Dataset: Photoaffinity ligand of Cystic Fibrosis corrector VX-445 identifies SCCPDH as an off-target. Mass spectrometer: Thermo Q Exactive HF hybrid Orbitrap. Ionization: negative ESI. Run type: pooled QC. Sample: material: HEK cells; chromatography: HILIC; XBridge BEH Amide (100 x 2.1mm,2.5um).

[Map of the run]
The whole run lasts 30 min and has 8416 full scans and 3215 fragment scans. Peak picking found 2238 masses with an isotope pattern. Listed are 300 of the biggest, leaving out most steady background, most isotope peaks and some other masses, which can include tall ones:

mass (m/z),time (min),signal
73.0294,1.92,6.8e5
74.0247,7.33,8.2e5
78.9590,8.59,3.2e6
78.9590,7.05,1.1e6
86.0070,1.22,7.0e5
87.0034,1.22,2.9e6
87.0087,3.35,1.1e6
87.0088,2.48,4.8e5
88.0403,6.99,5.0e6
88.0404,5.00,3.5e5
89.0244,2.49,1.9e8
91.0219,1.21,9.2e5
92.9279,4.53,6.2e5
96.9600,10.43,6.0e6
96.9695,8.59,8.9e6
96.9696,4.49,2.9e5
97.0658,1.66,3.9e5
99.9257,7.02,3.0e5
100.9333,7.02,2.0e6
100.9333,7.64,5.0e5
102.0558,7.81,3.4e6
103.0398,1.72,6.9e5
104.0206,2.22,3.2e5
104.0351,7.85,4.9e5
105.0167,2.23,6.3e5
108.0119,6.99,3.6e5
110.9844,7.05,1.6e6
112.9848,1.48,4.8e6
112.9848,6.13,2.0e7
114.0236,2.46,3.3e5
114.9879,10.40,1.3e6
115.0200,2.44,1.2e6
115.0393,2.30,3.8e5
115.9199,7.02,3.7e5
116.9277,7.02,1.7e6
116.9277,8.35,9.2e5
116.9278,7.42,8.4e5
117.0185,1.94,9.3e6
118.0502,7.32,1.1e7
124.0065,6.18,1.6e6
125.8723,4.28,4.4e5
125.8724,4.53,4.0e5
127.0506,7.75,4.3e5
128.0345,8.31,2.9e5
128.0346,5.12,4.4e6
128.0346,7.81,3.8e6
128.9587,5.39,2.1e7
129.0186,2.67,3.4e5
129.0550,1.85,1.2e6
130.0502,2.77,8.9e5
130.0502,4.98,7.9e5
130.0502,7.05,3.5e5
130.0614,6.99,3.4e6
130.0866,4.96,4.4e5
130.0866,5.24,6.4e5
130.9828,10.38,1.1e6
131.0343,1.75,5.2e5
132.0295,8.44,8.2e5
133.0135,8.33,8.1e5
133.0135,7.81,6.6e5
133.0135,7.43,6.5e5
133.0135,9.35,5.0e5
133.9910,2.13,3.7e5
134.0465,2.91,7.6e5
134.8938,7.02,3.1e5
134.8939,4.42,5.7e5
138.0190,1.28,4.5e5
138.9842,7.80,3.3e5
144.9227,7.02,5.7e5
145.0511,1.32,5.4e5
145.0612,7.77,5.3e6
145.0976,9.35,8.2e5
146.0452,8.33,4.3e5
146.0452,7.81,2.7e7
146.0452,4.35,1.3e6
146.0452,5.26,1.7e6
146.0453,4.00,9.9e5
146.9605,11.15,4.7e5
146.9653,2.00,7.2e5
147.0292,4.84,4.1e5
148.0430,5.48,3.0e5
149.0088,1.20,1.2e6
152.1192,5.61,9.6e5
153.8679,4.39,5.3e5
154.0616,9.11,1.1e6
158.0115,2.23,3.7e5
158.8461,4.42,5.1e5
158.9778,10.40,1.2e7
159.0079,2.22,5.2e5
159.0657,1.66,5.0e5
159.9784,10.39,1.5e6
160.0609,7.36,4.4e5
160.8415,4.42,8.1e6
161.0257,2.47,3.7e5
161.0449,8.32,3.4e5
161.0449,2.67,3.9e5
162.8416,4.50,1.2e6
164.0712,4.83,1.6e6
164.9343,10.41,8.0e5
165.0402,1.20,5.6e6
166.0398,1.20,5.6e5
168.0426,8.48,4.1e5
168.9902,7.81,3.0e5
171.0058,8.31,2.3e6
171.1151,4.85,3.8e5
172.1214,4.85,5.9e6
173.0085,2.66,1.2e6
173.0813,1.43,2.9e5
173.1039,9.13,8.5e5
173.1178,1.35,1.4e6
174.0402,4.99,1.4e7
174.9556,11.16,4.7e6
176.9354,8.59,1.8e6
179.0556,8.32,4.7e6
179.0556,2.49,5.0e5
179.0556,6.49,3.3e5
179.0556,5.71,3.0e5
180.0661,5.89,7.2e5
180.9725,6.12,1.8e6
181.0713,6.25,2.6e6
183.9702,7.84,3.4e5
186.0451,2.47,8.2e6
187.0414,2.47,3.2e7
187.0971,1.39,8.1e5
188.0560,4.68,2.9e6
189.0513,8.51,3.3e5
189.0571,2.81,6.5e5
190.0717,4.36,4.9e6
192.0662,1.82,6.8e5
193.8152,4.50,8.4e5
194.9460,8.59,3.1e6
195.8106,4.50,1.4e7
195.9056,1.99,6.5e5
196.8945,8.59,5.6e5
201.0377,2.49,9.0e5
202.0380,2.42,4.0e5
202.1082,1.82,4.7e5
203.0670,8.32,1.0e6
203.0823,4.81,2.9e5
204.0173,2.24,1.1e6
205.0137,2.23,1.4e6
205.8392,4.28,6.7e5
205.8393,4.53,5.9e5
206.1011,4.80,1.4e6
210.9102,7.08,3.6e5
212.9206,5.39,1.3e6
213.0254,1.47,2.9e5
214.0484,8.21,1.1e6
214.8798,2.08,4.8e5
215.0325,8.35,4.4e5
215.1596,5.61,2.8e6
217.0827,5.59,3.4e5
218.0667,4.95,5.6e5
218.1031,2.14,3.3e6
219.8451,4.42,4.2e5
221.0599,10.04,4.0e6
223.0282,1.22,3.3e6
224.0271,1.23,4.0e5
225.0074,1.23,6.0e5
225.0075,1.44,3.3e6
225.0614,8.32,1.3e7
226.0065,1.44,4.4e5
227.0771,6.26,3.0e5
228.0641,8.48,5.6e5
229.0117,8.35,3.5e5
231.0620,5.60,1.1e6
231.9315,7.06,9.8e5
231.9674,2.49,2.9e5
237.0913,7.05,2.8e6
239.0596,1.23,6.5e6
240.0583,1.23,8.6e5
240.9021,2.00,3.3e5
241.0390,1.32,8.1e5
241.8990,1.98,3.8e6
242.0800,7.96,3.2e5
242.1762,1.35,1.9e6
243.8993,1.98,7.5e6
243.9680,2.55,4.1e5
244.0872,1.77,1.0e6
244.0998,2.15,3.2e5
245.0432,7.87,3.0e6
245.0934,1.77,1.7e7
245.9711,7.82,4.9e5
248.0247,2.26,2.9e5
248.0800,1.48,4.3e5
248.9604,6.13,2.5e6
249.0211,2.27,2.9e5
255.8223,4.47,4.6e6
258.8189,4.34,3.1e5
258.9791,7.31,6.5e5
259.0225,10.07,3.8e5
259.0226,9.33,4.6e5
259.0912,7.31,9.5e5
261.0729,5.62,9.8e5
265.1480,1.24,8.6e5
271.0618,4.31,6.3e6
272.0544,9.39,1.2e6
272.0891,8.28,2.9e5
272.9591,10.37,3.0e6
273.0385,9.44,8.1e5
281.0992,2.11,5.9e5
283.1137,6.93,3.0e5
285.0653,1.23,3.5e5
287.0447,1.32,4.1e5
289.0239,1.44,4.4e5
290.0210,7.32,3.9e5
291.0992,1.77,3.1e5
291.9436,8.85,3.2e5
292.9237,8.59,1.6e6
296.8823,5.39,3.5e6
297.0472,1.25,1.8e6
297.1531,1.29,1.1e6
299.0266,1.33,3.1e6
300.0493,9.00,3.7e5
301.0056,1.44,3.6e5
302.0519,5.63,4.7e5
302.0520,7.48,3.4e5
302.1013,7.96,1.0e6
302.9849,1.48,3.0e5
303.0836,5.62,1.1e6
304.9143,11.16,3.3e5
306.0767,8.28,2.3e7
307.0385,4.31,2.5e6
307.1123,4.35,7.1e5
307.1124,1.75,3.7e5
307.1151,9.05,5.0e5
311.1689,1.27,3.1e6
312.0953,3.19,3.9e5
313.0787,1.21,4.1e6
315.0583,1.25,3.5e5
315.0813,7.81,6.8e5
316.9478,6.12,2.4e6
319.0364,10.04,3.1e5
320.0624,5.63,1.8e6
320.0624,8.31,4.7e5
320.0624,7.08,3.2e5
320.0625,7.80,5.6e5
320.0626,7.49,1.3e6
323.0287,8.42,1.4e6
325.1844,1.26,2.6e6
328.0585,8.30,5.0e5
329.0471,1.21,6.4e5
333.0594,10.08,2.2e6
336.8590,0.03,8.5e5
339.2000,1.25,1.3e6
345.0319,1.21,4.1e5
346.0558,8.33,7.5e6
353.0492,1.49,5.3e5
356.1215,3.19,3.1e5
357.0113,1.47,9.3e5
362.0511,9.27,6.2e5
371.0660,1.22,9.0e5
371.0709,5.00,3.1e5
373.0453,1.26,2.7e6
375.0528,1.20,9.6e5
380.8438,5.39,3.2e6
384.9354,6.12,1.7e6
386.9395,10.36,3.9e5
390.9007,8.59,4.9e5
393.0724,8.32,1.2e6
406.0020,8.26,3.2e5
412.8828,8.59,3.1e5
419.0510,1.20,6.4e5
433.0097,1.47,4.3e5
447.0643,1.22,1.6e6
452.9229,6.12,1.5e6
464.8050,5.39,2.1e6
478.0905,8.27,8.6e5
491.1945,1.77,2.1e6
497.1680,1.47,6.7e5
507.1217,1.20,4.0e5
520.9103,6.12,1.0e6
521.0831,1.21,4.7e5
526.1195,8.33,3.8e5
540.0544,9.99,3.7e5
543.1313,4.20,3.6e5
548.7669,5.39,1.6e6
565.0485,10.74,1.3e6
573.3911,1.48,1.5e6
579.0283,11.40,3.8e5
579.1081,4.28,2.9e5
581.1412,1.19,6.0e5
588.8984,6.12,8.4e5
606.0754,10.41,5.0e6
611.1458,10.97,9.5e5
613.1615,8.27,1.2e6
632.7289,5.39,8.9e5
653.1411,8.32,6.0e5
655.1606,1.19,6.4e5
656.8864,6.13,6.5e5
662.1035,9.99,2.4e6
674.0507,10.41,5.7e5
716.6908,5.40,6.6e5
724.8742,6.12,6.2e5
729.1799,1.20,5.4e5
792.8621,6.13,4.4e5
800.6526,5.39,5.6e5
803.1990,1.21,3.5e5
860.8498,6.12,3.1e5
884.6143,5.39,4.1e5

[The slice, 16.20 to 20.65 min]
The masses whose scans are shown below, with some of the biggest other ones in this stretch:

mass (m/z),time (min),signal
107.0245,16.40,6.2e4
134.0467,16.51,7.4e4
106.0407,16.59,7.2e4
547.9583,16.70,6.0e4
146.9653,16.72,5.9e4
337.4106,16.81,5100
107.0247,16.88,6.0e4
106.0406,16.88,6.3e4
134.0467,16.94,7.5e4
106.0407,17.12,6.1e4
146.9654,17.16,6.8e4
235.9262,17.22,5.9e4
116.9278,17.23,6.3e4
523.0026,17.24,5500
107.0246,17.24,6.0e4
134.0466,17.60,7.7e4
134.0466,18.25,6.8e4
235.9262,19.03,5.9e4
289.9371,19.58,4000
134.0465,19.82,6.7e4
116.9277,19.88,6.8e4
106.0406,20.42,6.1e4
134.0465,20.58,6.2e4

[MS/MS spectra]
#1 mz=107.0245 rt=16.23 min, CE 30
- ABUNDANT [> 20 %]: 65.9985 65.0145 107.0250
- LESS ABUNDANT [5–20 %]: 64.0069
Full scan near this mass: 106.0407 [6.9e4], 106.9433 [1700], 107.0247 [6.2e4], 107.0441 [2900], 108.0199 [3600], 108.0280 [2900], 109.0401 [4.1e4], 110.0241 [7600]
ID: Ion C5H3N2O-, likely [M-H]- of C5H4N2O; structure open.
Structure candidates for C5H4N2O [M-H]-, most likely first: 2-(1-hydroxyethylidene)propanedinitrile, CC(O)=C(C#N)C#N 0.05 | 5-Methylisoxazole-3-carbonitrile, Cc1cc(C#N)no1 0.04 | 5-methyl-1,2-oxazole-4-carbonitrile, Cc1oncc1C#N 0.04 | 3-oxopentanedinitrile, N#CCC(=O)CC#N 0.03 | not listed 0.84
Assigned peaks: 65.0145: C3HN2- loss of C2H2O | 65.9985: C3NO- loss of C2H3N | 107.0250: precursor

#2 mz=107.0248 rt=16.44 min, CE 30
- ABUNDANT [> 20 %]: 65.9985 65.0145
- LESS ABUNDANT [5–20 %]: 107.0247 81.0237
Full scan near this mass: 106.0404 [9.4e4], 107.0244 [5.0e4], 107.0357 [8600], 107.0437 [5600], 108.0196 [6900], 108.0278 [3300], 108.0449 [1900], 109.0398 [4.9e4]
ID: Ion C5H3N2O-, likely [M-H]- of C5H4N2O; structure open.
Structure candidates for C5H4N2O [M-H]-, most likely first: 5-Methylisoxazole-3-carbonitrile, Cc1cc(C#N)no1 0.08 | Cc1ncoc1C#N 0.03 | not listed 0.89
Assigned peaks: 65.0145: C3HN2- loss of C2H2O | 65.9985: C3NO- loss of C2H3N | 107.0247: precursor

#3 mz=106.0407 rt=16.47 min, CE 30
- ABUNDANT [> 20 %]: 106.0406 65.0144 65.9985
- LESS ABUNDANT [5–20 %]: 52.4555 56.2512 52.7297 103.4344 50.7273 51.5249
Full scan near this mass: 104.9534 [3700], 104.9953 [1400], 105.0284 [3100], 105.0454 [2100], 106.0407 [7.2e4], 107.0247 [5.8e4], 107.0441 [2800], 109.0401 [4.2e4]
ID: Ion C5H4N3-, likely [M-H]- of C5H5N3; structure open.

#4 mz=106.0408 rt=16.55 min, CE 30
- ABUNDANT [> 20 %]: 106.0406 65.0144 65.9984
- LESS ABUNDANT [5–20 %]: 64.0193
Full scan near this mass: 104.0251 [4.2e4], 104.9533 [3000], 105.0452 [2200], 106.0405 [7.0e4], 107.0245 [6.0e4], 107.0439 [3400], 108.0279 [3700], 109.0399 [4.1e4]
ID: Ion C5H4N3-, likely [M-H]- of C5H5N3; structure open. A better scan would help confirm this.
Assigned peaks: 64.0193: C4H2N- loss of CH2N2 | 65.0144: C3HN2- loss of C2H3N | 106.0406: precursor

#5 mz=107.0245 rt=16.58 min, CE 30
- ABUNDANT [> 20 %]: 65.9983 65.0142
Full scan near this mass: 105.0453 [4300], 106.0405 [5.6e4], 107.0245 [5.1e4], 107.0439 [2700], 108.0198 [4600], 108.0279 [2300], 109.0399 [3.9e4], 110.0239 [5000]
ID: Ion C5H3N2O-, likely [M-H]- of C5H4N2O; structure open.
Structure candidates for C5H4N2O [M-H]-, most likely first: 3-oxopentanedinitrile, N#CCC(=O)CC#N 0.29 | not listed 0.71
Assigned peaks: 65.0142: C3HN2- loss of C2H2O | 65.9983: C3NO- loss of C2H3N

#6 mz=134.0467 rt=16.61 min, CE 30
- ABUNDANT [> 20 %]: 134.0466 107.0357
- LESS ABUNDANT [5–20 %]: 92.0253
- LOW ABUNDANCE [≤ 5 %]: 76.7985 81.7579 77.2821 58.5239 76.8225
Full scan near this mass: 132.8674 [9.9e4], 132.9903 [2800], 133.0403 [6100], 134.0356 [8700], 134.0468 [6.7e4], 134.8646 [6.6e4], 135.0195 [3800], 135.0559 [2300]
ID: [M-H]- of C5H5N5; best candidate, uncertain: Adenine, Nc1nc[nH]c2ncnc1-2. A better scan would help confirm this.
Structure candidates for C5H5N5 [M-H]-, most likely first: Adenine, Nc1nc[nH]c2ncnc1-2 0.56 | 1H-Pyrazolo[3,4-d]pyrimidin-4-amine, Nc1ncnc2[nH]ncc12 0.11 | not listed 0.33
Assigned peaks: 92.0253: C4H2N3- loss of CH2N2 | 107.0357: C4H3N4- loss of HCN | 134.0466: precursor

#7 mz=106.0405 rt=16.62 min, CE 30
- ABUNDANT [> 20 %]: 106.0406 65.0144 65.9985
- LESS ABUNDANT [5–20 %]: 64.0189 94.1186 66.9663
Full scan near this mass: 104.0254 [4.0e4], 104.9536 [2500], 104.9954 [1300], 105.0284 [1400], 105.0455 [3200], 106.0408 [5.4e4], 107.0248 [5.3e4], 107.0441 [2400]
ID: Ion C5H4N3-, likely [M-H]- of C5H5N3; structure open.
Assigned peaks: 64.0189: C4H2N- loss of CH2N2 | 65.0144: C3HN2- loss of C2H3N | 106.0406: precursor

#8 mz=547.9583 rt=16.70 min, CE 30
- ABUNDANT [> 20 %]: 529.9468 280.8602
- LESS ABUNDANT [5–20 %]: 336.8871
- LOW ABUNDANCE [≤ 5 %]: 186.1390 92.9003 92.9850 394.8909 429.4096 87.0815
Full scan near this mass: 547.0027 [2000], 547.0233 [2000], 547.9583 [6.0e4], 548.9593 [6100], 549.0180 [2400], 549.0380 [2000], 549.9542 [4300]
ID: Reads as inorganic or metal-containing ion.

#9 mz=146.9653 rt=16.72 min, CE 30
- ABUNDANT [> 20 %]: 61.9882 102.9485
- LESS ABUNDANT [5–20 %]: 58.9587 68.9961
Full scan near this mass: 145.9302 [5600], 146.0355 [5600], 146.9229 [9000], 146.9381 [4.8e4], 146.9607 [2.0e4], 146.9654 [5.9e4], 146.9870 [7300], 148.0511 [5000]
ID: Reads as inorganic or metal-containing ion. A better scan would help confirm this. The spectrum may be mixed.

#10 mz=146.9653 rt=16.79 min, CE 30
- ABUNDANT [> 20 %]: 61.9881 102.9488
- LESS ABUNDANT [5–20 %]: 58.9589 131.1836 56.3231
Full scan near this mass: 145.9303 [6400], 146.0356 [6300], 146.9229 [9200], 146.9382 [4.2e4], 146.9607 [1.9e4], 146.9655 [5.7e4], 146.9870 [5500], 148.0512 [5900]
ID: Reads as inorganic or metal-containing ion. A better scan would help confirm this. The spectrum may be mixed.

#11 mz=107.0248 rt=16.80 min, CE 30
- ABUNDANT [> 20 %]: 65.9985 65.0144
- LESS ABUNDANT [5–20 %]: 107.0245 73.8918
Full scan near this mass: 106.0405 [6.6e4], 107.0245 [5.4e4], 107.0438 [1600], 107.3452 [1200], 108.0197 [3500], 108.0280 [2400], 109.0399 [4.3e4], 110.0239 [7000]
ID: Ion C5H3N2O-, likely [M-H]- of C5H4N2O; structure open.
Assigned peaks: 65.0144: C3HN2- loss of C2H2O | 65.9985: C3NO- loss of C2H3N | 107.0245: precursor

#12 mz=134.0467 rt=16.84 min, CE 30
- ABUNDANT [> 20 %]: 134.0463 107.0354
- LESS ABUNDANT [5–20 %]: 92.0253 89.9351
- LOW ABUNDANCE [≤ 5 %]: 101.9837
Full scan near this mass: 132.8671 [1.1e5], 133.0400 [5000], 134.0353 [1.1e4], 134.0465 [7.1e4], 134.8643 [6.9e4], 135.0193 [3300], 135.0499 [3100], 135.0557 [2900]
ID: [M-H]- of C5H5N5; best candidate, uncertain: Adenine, Nc1nc[nH]c2ncnc1-2.
Structure candidates for C5H5N5 [M-H]-, most likely first: Adenine, Nc1nc[nH]c2ncnc1-2 0.66 | 1,6-dihydroimidazo[4,5-e][1,2,4]triazepine, C1=NNC=Nc2nc[nH]c21 0.05 | 1H-Pyrazolo[3,4-d]pyrimidin-4-amine, Nc1ncnc2[nH]ncc12 0.04 | not listed 0.25
Assigned peaks: 92.0253: C4H2N3- loss of CH2N2 | 107.0354: C4H3N4- loss of HCN | 134.0463: precursor

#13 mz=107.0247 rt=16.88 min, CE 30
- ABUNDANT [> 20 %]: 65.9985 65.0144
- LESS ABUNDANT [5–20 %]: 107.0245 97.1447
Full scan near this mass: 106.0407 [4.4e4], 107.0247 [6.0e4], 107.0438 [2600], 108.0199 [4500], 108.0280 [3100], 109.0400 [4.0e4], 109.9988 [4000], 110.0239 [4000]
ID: Ion C5H3N2O-, likely [M-H]- of C5H4N2O; structure open.
Structure candidates for C5H4N2O [M-H]-, most likely first: 3-oxopentanedinitrile, N#CCC(=O)CC#N 0.29 | not listed 0.71
Assigned peaks: 65.0144: C3HN2- loss of C2H2O | 65.9985: C3NO- loss of C2H3N | 107.0245: precursor

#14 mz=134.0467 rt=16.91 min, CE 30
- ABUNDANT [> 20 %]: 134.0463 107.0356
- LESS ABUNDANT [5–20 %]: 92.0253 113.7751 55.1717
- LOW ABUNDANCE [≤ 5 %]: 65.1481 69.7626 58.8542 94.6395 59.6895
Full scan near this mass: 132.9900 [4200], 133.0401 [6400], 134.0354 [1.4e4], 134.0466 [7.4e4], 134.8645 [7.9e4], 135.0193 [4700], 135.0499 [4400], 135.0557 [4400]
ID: [M-H]- of C5H5N5; best candidate, uncertain: Adenine, Nc1nc[nH]c2ncnc1-2. A better scan would help confirm this.
Structure candidates for C5H5N5 [M-H]-, most likely first: Adenine, Nc1nc[nH]c2ncnc1-2 0.67 | 1H-Pyrazolo[3,4-d]pyrimidin-4-amine, Nc1ncnc2[nH]ncc12 0.04 | not listed 0.29
Assigned peaks: 92.0253: C4H2N3- loss of CH2N2 | 107.0356: C4H3N4- loss of HCN | 134.0463: precursor

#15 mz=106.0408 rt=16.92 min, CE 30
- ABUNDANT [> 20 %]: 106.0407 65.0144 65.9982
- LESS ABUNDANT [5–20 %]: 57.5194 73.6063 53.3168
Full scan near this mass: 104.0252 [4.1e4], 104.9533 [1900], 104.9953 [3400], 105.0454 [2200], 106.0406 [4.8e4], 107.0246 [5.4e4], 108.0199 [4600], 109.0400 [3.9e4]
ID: Ion C5H4N3-, likely [M-H]- of C5H5N3; structure open.
Assigned peaks: 65.0144: C3HN2- loss of C2H3N | 106.0407: precursor

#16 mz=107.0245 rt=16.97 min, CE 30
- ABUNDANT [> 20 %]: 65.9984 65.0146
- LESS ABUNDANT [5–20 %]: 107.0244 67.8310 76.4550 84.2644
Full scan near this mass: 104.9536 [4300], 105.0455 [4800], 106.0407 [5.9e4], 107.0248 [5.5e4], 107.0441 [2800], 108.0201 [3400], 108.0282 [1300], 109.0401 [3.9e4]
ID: Ion C5H3N2O-, likely [M-H]- of C5H4N2O; structure open.
Structure candidates for C5H4N2O [M-H]-, most likely first: 3-oxopentanedinitrile, N#CCC(=O)CC#N 0.29 | not listed 0.71
Assigned peaks: 65.0146: C3HN2- loss of C2H2O | 65.9984: C3NO- loss of C2H3N | 107.0244: precursor

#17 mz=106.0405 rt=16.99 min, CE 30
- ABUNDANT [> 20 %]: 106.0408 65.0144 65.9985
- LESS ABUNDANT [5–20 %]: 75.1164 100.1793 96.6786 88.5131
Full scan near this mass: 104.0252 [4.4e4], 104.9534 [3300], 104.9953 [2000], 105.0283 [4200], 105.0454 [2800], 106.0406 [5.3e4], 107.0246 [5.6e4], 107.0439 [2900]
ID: Ion C5H4N3-, likely [M-H]- of C5H5N3; structure open.

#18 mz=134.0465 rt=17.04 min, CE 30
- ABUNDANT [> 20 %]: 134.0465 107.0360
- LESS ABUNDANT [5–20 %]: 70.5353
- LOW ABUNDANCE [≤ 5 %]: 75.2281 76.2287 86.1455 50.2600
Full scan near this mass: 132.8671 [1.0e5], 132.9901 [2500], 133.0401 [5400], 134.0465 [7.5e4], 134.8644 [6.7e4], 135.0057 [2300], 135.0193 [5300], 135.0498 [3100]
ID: [M-H]- of C5H5N5; best candidate, uncertain: Adenine, Nc1nc[nH]c2ncnc1-2. A better scan would help confirm this.
Structure candidates for C5H5N5 [M-H]-, most likely first: Adenine, Nc1nc[nH]c2ncnc1-2 0.67 | 1H-Pyrazolo[3,4-d]pyrimidin-4-amine, Nc1ncnc2[nH]ncc12 0.04 | not listed 0.29
Assigned peaks: 107.0360: C4H3N4- loss of HCN | 134.0465: precursor

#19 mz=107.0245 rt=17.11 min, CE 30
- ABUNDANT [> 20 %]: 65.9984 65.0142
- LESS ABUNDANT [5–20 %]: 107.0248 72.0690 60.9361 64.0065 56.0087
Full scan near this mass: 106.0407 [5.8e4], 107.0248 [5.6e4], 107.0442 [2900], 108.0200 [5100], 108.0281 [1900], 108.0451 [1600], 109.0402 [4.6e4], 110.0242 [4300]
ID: Ion C5H3N2O-, likely [M-H]- of C5H4N2O; structure open.
Structure candidates for C5H4N2O [M-H]-, most likely first: 2-(1-hydroxyethylidene)propanedinitrile, CC(O)=C(C#N)C#N 0.05 | 5-Methylisoxazole-3-carbonitrile, Cc1cc(C#N)no1 0.04 | 5-methyl-1,2-oxazole-4-carbonitrile, Cc1oncc1C#N 0.04 | 3-oxopentanedinitrile, N#CCC(=O)CC#N 0.03 | not listed 0.84
Assigned peaks: 65.0142: C3HN2- loss of C2H2O | 65.9984: C3NO- loss of C2H3N | 107.0248: precursor

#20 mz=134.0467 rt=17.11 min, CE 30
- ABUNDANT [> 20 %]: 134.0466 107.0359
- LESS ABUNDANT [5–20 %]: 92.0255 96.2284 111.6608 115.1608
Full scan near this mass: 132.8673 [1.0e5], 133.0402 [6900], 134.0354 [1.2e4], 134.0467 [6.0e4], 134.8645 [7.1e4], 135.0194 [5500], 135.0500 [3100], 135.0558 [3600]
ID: Ion C5H4N5-, likely [M-H]- of C5H5N5; structure open. A better scan would help confirm this.
Structure candidates for C5H5N5 [M-H]-, most likely first: Adenine, Nc1nc[nH]c2ncnc1-2 0.39 | 1H-Pyrazolo[3,4-d]pyrimidin-4-amine, Nc1ncnc2[nH]ncc12 0.11 | 4-amino-1H-imidazole-5-carboximidoyl isocyanide, [C-]#[N+]C(=N)c1[nH]cnc1N 0.03 | not listed 0.47
Assigned peaks: 92.0255: C4H2N3- loss of CH2N2 | 107.0359: C4H3N4- loss of HCN | 134.0466: precursor

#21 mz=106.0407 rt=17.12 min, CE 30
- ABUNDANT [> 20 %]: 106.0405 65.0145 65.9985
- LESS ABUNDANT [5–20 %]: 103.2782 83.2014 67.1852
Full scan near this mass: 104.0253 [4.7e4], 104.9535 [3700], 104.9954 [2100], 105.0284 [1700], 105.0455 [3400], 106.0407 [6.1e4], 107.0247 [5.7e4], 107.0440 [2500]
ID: Ion C5H4N3-, likely [M-H]- of C5H5N3; structure open.

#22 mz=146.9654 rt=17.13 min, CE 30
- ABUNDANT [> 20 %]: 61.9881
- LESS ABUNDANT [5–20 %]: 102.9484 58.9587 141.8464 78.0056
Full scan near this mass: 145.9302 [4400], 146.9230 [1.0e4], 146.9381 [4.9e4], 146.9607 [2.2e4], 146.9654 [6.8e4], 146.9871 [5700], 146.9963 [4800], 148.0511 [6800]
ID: Reads as inorganic or metal-containing ion. A better scan would help confirm this. The spectrum may be mixed.

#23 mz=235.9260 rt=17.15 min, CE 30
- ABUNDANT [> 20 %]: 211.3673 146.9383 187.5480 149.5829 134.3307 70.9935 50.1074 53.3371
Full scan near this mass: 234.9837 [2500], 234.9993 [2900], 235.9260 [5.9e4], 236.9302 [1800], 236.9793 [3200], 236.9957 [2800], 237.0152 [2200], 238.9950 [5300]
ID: Reads as inorganic or metal-containing ion. A better scan would help confirm this.

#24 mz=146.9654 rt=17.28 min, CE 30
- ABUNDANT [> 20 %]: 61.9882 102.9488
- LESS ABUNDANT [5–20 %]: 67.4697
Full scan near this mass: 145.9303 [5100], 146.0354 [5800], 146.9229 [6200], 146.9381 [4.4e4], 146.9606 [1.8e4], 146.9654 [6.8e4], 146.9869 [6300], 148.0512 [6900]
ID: Reads as inorganic or metal-containing ion. A better scan would help confirm this. The spectrum may be mixed.

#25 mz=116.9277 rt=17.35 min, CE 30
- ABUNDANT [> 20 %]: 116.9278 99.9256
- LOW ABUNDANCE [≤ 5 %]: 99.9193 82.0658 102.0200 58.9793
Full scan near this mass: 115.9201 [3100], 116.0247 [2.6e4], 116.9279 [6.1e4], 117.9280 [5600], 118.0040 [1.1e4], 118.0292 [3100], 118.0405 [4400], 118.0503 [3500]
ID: Reads as inorganic or metal-containing ion.

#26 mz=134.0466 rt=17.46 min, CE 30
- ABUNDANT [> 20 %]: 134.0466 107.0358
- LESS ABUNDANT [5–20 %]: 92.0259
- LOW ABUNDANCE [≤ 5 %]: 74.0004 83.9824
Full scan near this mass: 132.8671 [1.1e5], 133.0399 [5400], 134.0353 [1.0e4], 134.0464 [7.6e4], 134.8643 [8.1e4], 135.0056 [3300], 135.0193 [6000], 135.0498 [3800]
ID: [M-H]- of C5H5N5, probably Adenine, Nc1nc[nH]c2ncnc1-2.
Structure candidates for C5H5N5 [M-H]-, most likely first: Adenine, Nc1nc[nH]c2ncnc1-2 0.90 | not listed 0.10
Assigned peaks: 92.0259: C4H2N3- loss of CH2N2 | 107.0358: C4H3N4- loss of HCN | 134.0466: precursor

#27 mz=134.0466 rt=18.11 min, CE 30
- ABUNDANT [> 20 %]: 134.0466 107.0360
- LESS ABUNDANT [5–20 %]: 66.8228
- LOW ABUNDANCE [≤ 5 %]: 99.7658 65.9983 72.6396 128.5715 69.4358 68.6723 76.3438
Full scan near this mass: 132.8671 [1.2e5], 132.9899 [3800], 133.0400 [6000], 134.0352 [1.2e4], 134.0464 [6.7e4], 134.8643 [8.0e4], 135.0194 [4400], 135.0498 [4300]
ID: Ion C5H4N5-, likely [M-H]- of C5H5N5; structure open.

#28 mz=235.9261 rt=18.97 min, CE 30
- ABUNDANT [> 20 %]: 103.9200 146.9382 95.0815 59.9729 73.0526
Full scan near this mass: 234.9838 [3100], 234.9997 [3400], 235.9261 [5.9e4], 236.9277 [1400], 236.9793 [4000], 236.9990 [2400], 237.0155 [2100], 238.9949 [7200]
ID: Reads as inorganic or metal-containing ion.

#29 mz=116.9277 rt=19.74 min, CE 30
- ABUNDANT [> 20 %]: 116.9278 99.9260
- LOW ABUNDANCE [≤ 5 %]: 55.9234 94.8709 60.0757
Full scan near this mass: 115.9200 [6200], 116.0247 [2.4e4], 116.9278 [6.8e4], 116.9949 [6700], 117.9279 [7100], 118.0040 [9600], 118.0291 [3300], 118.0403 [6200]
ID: Reads as inorganic or metal-containing ion.

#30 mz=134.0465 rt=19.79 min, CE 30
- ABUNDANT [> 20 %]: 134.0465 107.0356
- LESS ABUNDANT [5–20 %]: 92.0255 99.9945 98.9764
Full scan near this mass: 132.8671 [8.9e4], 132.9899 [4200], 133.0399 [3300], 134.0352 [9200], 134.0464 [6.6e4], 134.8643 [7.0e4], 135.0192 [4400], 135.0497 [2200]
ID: [M-H]- of C5H5N5, probably Adenine, Nc1nc[nH]c2ncnc1-2.
Structure candidates for C5H5N5 [M-H]-, most likely first: Adenine, Nc1nc[nH]c2ncnc1-2 0.72 | 1H-Pyrazolo[3,4-d]pyrimidin-4-amine, Nc1ncnc2[nH]ncc12 0.04 | not listed 0.24
Assigned peaks: 92.0255: C4H2N3- loss of CH2N2 | 107.0356: C4H3N4- loss of HCN | 134.0465: precursor

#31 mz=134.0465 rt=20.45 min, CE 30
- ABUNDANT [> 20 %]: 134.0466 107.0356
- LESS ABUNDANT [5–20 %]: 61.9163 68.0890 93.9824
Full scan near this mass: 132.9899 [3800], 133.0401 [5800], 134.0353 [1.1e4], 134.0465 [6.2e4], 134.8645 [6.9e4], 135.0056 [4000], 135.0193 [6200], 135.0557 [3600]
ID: Ion C5H4N5-, likely [M-H]- of C5H5N5; structure open.
Structure candidates for C5H5N5 [M-H]-, most likely first: Adenine, Nc1nc[nH]c2ncnc1-2 0.48 | not listed 0.52
Assigned peaks: 107.0356: C4H3N4- loss of HCN | 134.0466: precursor

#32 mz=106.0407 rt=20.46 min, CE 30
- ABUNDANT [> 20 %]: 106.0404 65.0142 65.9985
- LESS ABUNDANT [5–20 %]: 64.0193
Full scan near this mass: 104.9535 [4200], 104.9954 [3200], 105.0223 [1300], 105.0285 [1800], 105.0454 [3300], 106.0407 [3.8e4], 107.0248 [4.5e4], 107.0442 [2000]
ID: Ion C5H4N3-, likely [M-H]- of C5H5N3; structure open. A better scan would help confirm this.
Assigned peaks: 64.0193: C4H2N- loss of CH2N2 | 65.0142: C3HN2- loss of C2H3N | 106.0404: precursor

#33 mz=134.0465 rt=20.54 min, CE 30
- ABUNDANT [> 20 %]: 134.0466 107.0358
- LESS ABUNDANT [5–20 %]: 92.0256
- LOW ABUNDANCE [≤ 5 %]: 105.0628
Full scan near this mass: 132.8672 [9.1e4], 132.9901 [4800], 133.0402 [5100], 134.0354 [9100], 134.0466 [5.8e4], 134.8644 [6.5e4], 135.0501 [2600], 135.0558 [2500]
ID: [M-H]- of C5H5N5; best candidate, uncertain: Adenine, Nc1nc[nH]c2ncnc1-2. A better scan would help confirm this.
Structure candidates for C5H5N5 [M-H]-, most likely first: Adenine, Nc1nc[nH]c2ncnc1-2 0.63 | 1H-Pyrazolo[3,4-d]pyrimidin-4-amine, Nc1ncnc2[nH]ncc12 0.03 | not listed 0.34
Assigned peaks: 92.0256: C4H2N3- loss of CH2N2 | 107.0358: C4H3N4- loss of HCN | 134.0466: precursor

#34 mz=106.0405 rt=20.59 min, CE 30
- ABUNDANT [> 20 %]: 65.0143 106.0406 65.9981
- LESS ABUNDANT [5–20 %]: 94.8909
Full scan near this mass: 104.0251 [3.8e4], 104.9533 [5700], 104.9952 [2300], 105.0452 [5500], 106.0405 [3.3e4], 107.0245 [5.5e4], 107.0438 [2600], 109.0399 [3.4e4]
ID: Ion C5H4N3-, likely [M-H]- of C5H5N3; structure open.
Assigned peaks: 65.0143: C3HN2- loss of C2H3N | 106.0406: precursor

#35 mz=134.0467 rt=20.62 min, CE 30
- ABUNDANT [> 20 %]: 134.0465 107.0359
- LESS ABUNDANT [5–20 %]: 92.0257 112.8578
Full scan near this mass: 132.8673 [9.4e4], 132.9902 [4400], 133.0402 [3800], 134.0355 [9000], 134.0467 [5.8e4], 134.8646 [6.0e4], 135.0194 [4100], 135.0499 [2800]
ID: Tentatively Adenine, Nc1nc[nH]c2ncnc1-2 or a related isomer (C5H5N5, [M-H]-).
Structure candidates for C5H5N5 [M-H]-, most likely first: Adenine, Nc1nc[nH]c2ncnc1-2 0.48 | 1H-Pyrazolo[3,4-d]pyrimidin-4-amine, Nc1ncnc2[nH]ncc12 0.12 | 1,6-dihydroimidazo[4,5-e][1,2,4]triazepine, C1=NNC=Nc2nc[nH]c21 0.03 | not listed 0.37
Assigned peaks: 92.0257: C4H2N3- loss of CH2N2 | 107.0359: C4H3N4- loss of HCN | 134.0465: precursor

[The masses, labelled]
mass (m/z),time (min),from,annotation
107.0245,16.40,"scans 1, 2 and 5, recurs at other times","probably C5H4N2O [M-H]- (perhaps background, or a peak's tail)"
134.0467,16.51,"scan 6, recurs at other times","tentatively Adenine, C5H5N5 [M-H]- (perhaps background, or a peak's tail)"
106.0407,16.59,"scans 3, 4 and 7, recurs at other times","probably C5H5N3 [M-H]- (perhaps background, or a peak's tail)"
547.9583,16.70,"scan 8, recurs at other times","probably an inorganic or metal-containing ion (perhaps background, or a peak's tail)"
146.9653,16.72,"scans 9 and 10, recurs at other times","probably an inorganic or metal-containing ion (perhaps background, or a peak's tail)"
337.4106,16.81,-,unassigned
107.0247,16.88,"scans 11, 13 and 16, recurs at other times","probably C5H4N2O [M-H]- (perhaps background, or a peak's tail)"
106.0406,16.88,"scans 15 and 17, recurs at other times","probably C5H5N3 [M-H]- (perhaps background, or a peak's tail)"
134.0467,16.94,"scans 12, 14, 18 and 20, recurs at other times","tentatively Adenine, C5H5N5 [M-H]- (perhaps background, or a peak's tail)"
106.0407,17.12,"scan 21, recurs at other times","probably C5H5N3 [M-H]- (perhaps background, or a peak's tail)"
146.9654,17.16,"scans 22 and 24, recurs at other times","probably an inorganic or metal-containing ion (perhaps background, or a peak's tail)"
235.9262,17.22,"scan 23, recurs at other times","probably an inorganic or metal-containing ion (perhaps background, or a peak's tail)"
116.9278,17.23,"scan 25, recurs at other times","probably an inorganic or metal-containing ion (perhaps background, or a peak's tail)"
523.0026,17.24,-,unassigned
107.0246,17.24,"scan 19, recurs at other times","probably C5H4N2O [M-H]- (perhaps background, or a peak's tail)"
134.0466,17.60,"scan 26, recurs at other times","likely Adenine, C5H5N5 [M-H]- (perhaps background, or a peak's tail)"
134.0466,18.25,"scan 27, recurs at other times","probably C5H5N5 [M-H]- (perhaps background, or a peak's tail)"
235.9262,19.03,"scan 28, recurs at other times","probably an inorganic or metal-containing ion (perhaps background, or a peak's tail)"
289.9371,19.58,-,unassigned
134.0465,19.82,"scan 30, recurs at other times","likely Adenine, C5H5N5 [M-H]- (perhaps background, or a peak's tail)"
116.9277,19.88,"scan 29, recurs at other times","probably an inorganic or metal-containing ion (perhaps background, or a peak's tail)"
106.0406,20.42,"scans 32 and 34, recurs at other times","probably C5H5N3 [M-H]- (perhaps background, or a peak's tail)"
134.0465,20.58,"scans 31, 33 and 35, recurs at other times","tentatively Adenine, C5H5N5 [M-H]- (perhaps background, or a peak's tail)"